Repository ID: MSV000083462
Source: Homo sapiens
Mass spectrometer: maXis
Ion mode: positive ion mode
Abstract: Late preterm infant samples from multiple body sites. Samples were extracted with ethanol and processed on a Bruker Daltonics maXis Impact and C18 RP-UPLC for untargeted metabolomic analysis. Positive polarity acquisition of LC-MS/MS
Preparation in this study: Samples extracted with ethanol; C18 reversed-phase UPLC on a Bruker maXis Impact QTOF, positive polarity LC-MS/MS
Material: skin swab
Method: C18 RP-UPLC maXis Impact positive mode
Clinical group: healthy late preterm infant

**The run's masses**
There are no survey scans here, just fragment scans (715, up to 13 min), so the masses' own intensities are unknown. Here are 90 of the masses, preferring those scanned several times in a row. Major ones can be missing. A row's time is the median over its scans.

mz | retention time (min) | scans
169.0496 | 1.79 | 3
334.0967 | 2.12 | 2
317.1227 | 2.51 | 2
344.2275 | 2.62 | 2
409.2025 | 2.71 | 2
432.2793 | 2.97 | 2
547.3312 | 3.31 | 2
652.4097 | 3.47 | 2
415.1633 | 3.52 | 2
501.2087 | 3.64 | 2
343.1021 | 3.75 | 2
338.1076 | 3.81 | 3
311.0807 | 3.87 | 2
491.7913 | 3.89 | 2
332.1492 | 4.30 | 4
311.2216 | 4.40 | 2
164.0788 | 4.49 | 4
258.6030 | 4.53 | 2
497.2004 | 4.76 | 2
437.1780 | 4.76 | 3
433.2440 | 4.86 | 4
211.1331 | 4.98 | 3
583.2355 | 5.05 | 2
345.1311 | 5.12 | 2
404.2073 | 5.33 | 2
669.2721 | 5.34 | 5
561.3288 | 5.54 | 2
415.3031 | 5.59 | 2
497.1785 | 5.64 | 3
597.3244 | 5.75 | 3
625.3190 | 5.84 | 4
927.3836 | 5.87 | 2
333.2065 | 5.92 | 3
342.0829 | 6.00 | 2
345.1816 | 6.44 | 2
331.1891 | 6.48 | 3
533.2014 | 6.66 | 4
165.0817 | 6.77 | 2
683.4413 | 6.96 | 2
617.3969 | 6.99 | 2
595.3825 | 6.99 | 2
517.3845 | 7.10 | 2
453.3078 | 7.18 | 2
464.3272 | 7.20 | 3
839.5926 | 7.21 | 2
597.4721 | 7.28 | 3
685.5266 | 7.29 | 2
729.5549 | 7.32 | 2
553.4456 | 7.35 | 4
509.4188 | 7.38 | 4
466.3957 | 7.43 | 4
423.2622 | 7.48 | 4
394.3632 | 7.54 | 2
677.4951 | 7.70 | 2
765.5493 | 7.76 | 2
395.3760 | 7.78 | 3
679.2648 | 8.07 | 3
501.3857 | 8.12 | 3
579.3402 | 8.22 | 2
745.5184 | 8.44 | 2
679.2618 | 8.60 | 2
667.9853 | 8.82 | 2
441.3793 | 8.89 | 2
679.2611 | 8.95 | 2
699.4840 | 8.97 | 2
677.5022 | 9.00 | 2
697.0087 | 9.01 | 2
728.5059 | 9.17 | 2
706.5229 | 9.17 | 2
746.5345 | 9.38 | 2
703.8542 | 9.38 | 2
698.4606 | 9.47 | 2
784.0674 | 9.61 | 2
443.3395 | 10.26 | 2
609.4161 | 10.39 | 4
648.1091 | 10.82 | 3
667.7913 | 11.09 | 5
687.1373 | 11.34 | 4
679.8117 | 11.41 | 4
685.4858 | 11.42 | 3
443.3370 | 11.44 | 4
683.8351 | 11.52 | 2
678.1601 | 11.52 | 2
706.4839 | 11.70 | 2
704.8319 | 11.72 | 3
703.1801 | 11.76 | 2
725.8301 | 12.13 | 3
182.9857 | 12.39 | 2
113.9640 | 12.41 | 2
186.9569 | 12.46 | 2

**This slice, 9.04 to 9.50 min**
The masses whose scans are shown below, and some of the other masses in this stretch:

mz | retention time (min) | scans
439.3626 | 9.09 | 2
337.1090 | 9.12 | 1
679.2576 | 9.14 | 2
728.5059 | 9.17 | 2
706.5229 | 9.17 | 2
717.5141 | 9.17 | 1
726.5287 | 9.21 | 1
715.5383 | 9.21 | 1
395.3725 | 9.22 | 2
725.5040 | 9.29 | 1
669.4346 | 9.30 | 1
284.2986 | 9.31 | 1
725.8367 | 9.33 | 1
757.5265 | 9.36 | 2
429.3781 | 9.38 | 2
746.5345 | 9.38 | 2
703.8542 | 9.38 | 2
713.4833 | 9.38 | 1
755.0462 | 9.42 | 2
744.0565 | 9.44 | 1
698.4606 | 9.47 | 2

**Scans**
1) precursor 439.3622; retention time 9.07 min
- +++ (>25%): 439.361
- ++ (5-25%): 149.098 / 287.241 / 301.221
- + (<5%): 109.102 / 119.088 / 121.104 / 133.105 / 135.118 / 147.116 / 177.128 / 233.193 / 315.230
C30H47O2+; most likely C30H46O2 as [M+H]+. No structure assigned. A better scan would help confirm this. Confidence 0.87.
Peak assignments: m/z 109.102 C8H13+ | m/z 135.118 C10H15+ | m/z 147.116 C11H15+ | m/z 149.098 C10H13O+ | m/z 177.128 C12H17O+ | m/z 233.193 C16H25O+ | m/z 287.241 C20H31O+ | m/z 315.230 C21H31O2+ | m/z 439.361 C30H47O2+ precursor
Chance of each structure for C30H46O2 [M+H]+: Olean-12-ene-3,11-dione, CC1(C)CCC2(C)CCC3(C)C(=CC(=O)C4C5(C)CCC(=O)C(C)(C)C5CCC43C)C2C1: 0.24 | CC1CCC2(C)CCC3(C)C(=CC(=O)C4C5(C)CCC(=O)C(C)(C)C5CCC43C)C2C1C: 0.13 | CC1(CO)CCC2(C)CCC3(C)C(=CC(=O)C4C5(C)CC=CC(C)(C)C5CCC43C)C2C1: 0.10 | other: 0.53

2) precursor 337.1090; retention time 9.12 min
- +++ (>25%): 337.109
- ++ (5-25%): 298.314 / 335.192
Best ion formula, uncertain: C18H18NaO5+. A better scan would help confirm this.

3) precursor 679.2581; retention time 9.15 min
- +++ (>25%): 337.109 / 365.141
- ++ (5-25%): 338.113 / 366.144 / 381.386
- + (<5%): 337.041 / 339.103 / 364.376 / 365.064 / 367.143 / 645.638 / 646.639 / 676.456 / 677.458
Formula candidates: C33H43O15+, score 0.39; C31H44NaO15+, score 0.20. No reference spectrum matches.

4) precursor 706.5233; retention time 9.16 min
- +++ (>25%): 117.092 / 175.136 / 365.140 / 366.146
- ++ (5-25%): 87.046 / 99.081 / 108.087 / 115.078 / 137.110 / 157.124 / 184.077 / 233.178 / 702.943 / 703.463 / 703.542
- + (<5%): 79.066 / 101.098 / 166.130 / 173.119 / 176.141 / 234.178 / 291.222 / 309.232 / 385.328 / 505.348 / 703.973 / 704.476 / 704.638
Best ion formula, uncertain: C41H73NO6P+. This ion alone may not settle the call.

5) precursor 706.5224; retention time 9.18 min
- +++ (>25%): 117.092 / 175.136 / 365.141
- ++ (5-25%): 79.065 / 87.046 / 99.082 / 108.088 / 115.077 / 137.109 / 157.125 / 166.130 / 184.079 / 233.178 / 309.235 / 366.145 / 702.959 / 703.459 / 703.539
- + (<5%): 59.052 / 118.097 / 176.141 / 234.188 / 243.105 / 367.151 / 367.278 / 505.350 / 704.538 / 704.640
Best ion formula, uncertain: C41H73NO6P+. This ion alone may not settle the call.

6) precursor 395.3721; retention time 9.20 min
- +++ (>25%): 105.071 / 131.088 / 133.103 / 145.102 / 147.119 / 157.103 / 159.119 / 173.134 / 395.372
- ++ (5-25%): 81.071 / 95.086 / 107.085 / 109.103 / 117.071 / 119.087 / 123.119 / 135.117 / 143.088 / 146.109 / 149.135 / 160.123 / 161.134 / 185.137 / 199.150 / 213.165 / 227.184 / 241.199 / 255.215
Best ion formula, uncertain: C29H47+. A better scan would help confirm this. Confidence 0.83.
Peak assignments: m/z 81.071 C6H9+ | m/z 95.086 C7H11+ | m/z 105.071 C8H9+ | m/z 107.085 C8H11+ | m/z 109.103 C8H13+ | m/z 117.071 C9H9+ | m/z 119.087 C9H11+ | m/z 133.103 C10H13+ | m/z 135.117 C10H15+ | m/z 145.102 C11H13+ | m/z 149.135 C11H17+ | m/z 157.103 C12H13+ | m/z 159.119 C12H15+ | m/z 161.134 C12H17+ | m/z 173.134 C13H17+ | m/z 199.150 C15H19+ | m/z 213.165 C16H21+ | m/z 395.372 C29H47+ precursor
Chance of each structure: Ikshusterol, CCC(CCC(C)C1CCC2C3C(O)C=C4CC(O)CCC4(C)C3CCC12C)C(C)C as [M+H-2H2O]+: 0.13 | Stigmast-4-ene-3,6-diol, CCC(CCC(C)C1CCC2C3CC(O)C4=CC(O)CCC4(C)C3CCC12C)C(C)C as [M+H-2H2O]+: 0.03 | CCC(CCC(C)C1CCC2C3C=CC4=CC=CCC4(C)C3CCC12C)C(C)C as [M+H]+: 0.03 | other: 0.81

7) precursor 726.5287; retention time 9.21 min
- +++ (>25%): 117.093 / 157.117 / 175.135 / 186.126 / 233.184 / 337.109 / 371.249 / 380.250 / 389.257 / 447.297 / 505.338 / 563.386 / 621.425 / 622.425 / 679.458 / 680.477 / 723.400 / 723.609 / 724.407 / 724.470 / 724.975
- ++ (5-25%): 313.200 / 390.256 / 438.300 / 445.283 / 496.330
Best ion formula, uncertain: C41H75NO7P+. The selected precursor is its M+2 isotope peak.

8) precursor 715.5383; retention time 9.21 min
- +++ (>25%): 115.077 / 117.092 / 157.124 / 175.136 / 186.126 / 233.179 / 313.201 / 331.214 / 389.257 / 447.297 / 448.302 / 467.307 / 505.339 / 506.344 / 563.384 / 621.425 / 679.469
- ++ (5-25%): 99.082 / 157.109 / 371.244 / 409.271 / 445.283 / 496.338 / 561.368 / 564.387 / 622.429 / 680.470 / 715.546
Small ions: 157.124 C9H17O2+. Formula candidates: C39H76N2O7P+, score 0.10. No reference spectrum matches.

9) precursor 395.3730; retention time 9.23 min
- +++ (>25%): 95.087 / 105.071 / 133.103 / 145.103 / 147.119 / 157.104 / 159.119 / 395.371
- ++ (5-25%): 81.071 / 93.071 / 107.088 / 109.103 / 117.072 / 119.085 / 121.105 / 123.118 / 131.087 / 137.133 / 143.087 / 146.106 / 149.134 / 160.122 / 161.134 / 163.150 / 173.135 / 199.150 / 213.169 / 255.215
Small ions: 149.134 C11H17+, 137.133 C10H17+, 123.118 C9H15+, 109.103 C8H13+, 95.087 C7H11+, 93.071 C7H9+, 81.071 C6H9+. No formula scored well. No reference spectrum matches.

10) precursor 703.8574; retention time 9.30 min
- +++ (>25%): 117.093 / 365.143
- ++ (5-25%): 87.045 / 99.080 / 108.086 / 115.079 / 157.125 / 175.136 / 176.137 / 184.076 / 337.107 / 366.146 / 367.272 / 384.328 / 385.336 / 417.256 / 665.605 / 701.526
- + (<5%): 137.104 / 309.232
Small ions: 117.093 C6H13O2+, 87.045 C4H7O2+. No formula scored well. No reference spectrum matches.

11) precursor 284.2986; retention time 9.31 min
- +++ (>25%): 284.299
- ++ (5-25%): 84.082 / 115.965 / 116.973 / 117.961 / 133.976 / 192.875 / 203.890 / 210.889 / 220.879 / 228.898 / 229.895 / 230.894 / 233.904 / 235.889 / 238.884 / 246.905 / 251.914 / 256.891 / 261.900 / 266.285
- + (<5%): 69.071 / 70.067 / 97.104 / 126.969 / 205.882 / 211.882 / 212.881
Likely inorganic or metal-containing ion. Confidence 0.80.

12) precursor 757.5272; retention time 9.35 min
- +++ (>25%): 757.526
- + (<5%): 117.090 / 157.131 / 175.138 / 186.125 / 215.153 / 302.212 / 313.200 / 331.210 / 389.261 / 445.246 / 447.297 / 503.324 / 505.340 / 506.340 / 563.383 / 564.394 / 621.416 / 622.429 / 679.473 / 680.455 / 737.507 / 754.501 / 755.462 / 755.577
Best ion formula, uncertain: C42H75N2NaO6P+. This ion alone may not settle the call. Confidence 0.84.
Peak assignments: m/z 117.090 C6H13O2+ | m/z 186.125 C11H17NNa+ | m/z 757.526 C42H75N2NaO6P+ precursor

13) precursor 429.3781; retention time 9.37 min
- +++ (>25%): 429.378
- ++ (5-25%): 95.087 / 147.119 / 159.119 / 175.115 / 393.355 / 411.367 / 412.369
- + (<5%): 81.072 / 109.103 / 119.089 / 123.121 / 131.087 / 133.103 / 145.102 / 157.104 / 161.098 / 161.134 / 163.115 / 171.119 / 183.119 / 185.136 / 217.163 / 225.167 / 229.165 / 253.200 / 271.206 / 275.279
Tentatively CCC(CCC(C)C1CCC2C3C(=O)C=C4CC(O)CCC4(C)C3CCC12C)C(C)C or a related isomer (C29H48O2, [M+H]+). Confidence 0.51.
Peak assignments: m/z 95.087 C7H11+ | m/z 131.087 C10H11+ | m/z 133.103 C10H13+ | m/z 145.102 C11H13+ | m/z 147.119 C11H15+ | m/z 159.119 C12H15+ | m/z 161.134 C12H17+ | m/z 171.119 C13H15+ | m/z 271.206 C19H27O+ | m/z 393.355 C29H45+ | m/z 411.367 C29H47O+ | m/z 429.378 C29H49O2+ precursor
Chance of each structure for C29H48O2 [M+H]+: CCC(CCC(C)C1CCC2C3C(=O)C=C4CC(O)CCC4(C)C3CCC12C)C(C)C: 0.34 | CCC(CCC(C)C1CCC2C3C(C=O)=C4CC(O)CCC4(C)C3CCC12C)C(C)C: 0.08 | Stigmastane-3,6-dione, CCC(CCC(C)C1CCC2C3CC(=O)C4CC(=O)CCC4(C)C3CCC12C)C(C)C: 0.04 | other: 0.54

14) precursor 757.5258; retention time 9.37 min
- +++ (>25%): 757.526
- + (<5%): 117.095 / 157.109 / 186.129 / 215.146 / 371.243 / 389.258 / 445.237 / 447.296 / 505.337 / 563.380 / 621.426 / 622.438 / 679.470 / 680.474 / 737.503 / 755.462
Best ion formula, uncertain: C42H75N2NaO6P+. This ion alone may not settle the call.

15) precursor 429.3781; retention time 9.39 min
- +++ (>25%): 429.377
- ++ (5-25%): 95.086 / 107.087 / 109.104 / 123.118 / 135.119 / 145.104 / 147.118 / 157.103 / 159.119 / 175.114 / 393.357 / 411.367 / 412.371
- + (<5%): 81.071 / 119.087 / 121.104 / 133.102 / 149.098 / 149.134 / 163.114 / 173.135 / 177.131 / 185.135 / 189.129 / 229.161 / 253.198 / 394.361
Tentatively CCC(CCC(C)C1CCC2C3C(=O)C=C4CC(O)CCC4(C)C3CCC12C)C(C)C or a related isomer (C29H48O2, [M+H]+). Confidence 0.51. Likely class: Steroids and steroid derivatives.
Peak assignments: m/z 81.071 C6H9+ | m/z 95.086 C7H11+ | m/z 107.087 C8H11+ | m/z 119.087 C9H11+ | m/z 123.118 C9H15+ | m/z 133.102 C10H13+ | m/z 147.118 C11H15+ | m/z 149.098 C10H13O+ | m/z 149.134 C11H17+ | m/z 157.103 C12H13+ | m/z 159.119 C12H15+ | m/z 163.114 C11H15O+ | m/z 173.135 C13H17+ | m/z 189.129 C13H17O+ | m/z 229.161 C16H21O+ | m/z 393.357 C29H45+ | m/z 411.367 C29H47O+ | m/z 429.377 C29H49O2+ precursor
Chance of each structure for C29H48O2 [M+H]+: CCC(CCC(C)C1CCC2C3C(=O)C=C4CC(O)CCC4(C)C3CCC12C)C(C)C: 0.24 | 6alpha-hydroxystigmast-4-en-3-one, CCC(CCC(C)C1CCC2C3CC(O)C4=CC(=O)CCC4(C)C3CCC12C)C(C)C: 0.10 | CCC(CCC(C)C1CCC2C3C(C=O)=C4CC(O)CCC4(C)C3CCC12C)C(C)C: 0.05 | other: 0.61

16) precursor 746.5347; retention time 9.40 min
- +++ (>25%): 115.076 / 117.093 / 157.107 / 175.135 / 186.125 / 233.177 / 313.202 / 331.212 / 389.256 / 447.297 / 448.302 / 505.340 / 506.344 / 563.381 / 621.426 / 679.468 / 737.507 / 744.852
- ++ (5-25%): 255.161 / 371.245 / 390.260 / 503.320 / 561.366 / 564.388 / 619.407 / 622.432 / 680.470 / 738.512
Small ions: 117.093 C6H13O2+. No formula scored well. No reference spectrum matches.

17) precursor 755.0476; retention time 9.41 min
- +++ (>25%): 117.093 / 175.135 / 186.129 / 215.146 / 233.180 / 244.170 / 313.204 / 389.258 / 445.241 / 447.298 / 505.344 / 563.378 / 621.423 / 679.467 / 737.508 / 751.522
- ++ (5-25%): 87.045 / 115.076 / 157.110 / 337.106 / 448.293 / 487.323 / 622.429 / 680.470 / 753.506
Small ions: 117.093 C6H13O2+, 87.045 C4H7O2+. No formula scored well. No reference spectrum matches.

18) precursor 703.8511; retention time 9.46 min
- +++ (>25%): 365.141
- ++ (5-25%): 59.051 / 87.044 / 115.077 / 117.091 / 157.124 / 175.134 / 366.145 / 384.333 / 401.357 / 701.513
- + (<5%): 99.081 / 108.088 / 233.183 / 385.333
Small ions: 87.044 C4H7O2+, 59.051 C3H7O+. No formula scored well. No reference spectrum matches.

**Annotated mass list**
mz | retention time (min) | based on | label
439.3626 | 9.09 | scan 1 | probably C30H46O2 [M+H]+
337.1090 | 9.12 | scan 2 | tentatively C18H18NaO5+
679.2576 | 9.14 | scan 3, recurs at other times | unknown (perhaps background, or a peak's tail)
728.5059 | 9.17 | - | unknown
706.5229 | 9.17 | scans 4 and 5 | tentatively C41H73NO6P+
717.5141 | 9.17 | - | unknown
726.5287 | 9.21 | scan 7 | perhaps an isotope peak of C41H75NO7P+
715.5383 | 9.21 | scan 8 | unknown
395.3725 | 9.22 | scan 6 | tentatively C29H47+
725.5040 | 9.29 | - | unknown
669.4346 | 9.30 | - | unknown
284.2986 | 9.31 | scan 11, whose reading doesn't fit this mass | unknown
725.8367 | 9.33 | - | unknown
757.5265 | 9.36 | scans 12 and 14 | tentatively C42H75N2NaO6P+
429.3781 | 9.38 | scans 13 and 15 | tentatively CCC(CCC(C)C1CCC2C3C(=O)C=C4CC(O)CCC4(C)C3CCC12C)C(C)C or an isomer, C29H48O2 [M+H]+
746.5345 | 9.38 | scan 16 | unknown
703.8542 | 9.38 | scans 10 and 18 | unknown
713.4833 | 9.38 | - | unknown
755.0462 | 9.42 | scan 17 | unknown
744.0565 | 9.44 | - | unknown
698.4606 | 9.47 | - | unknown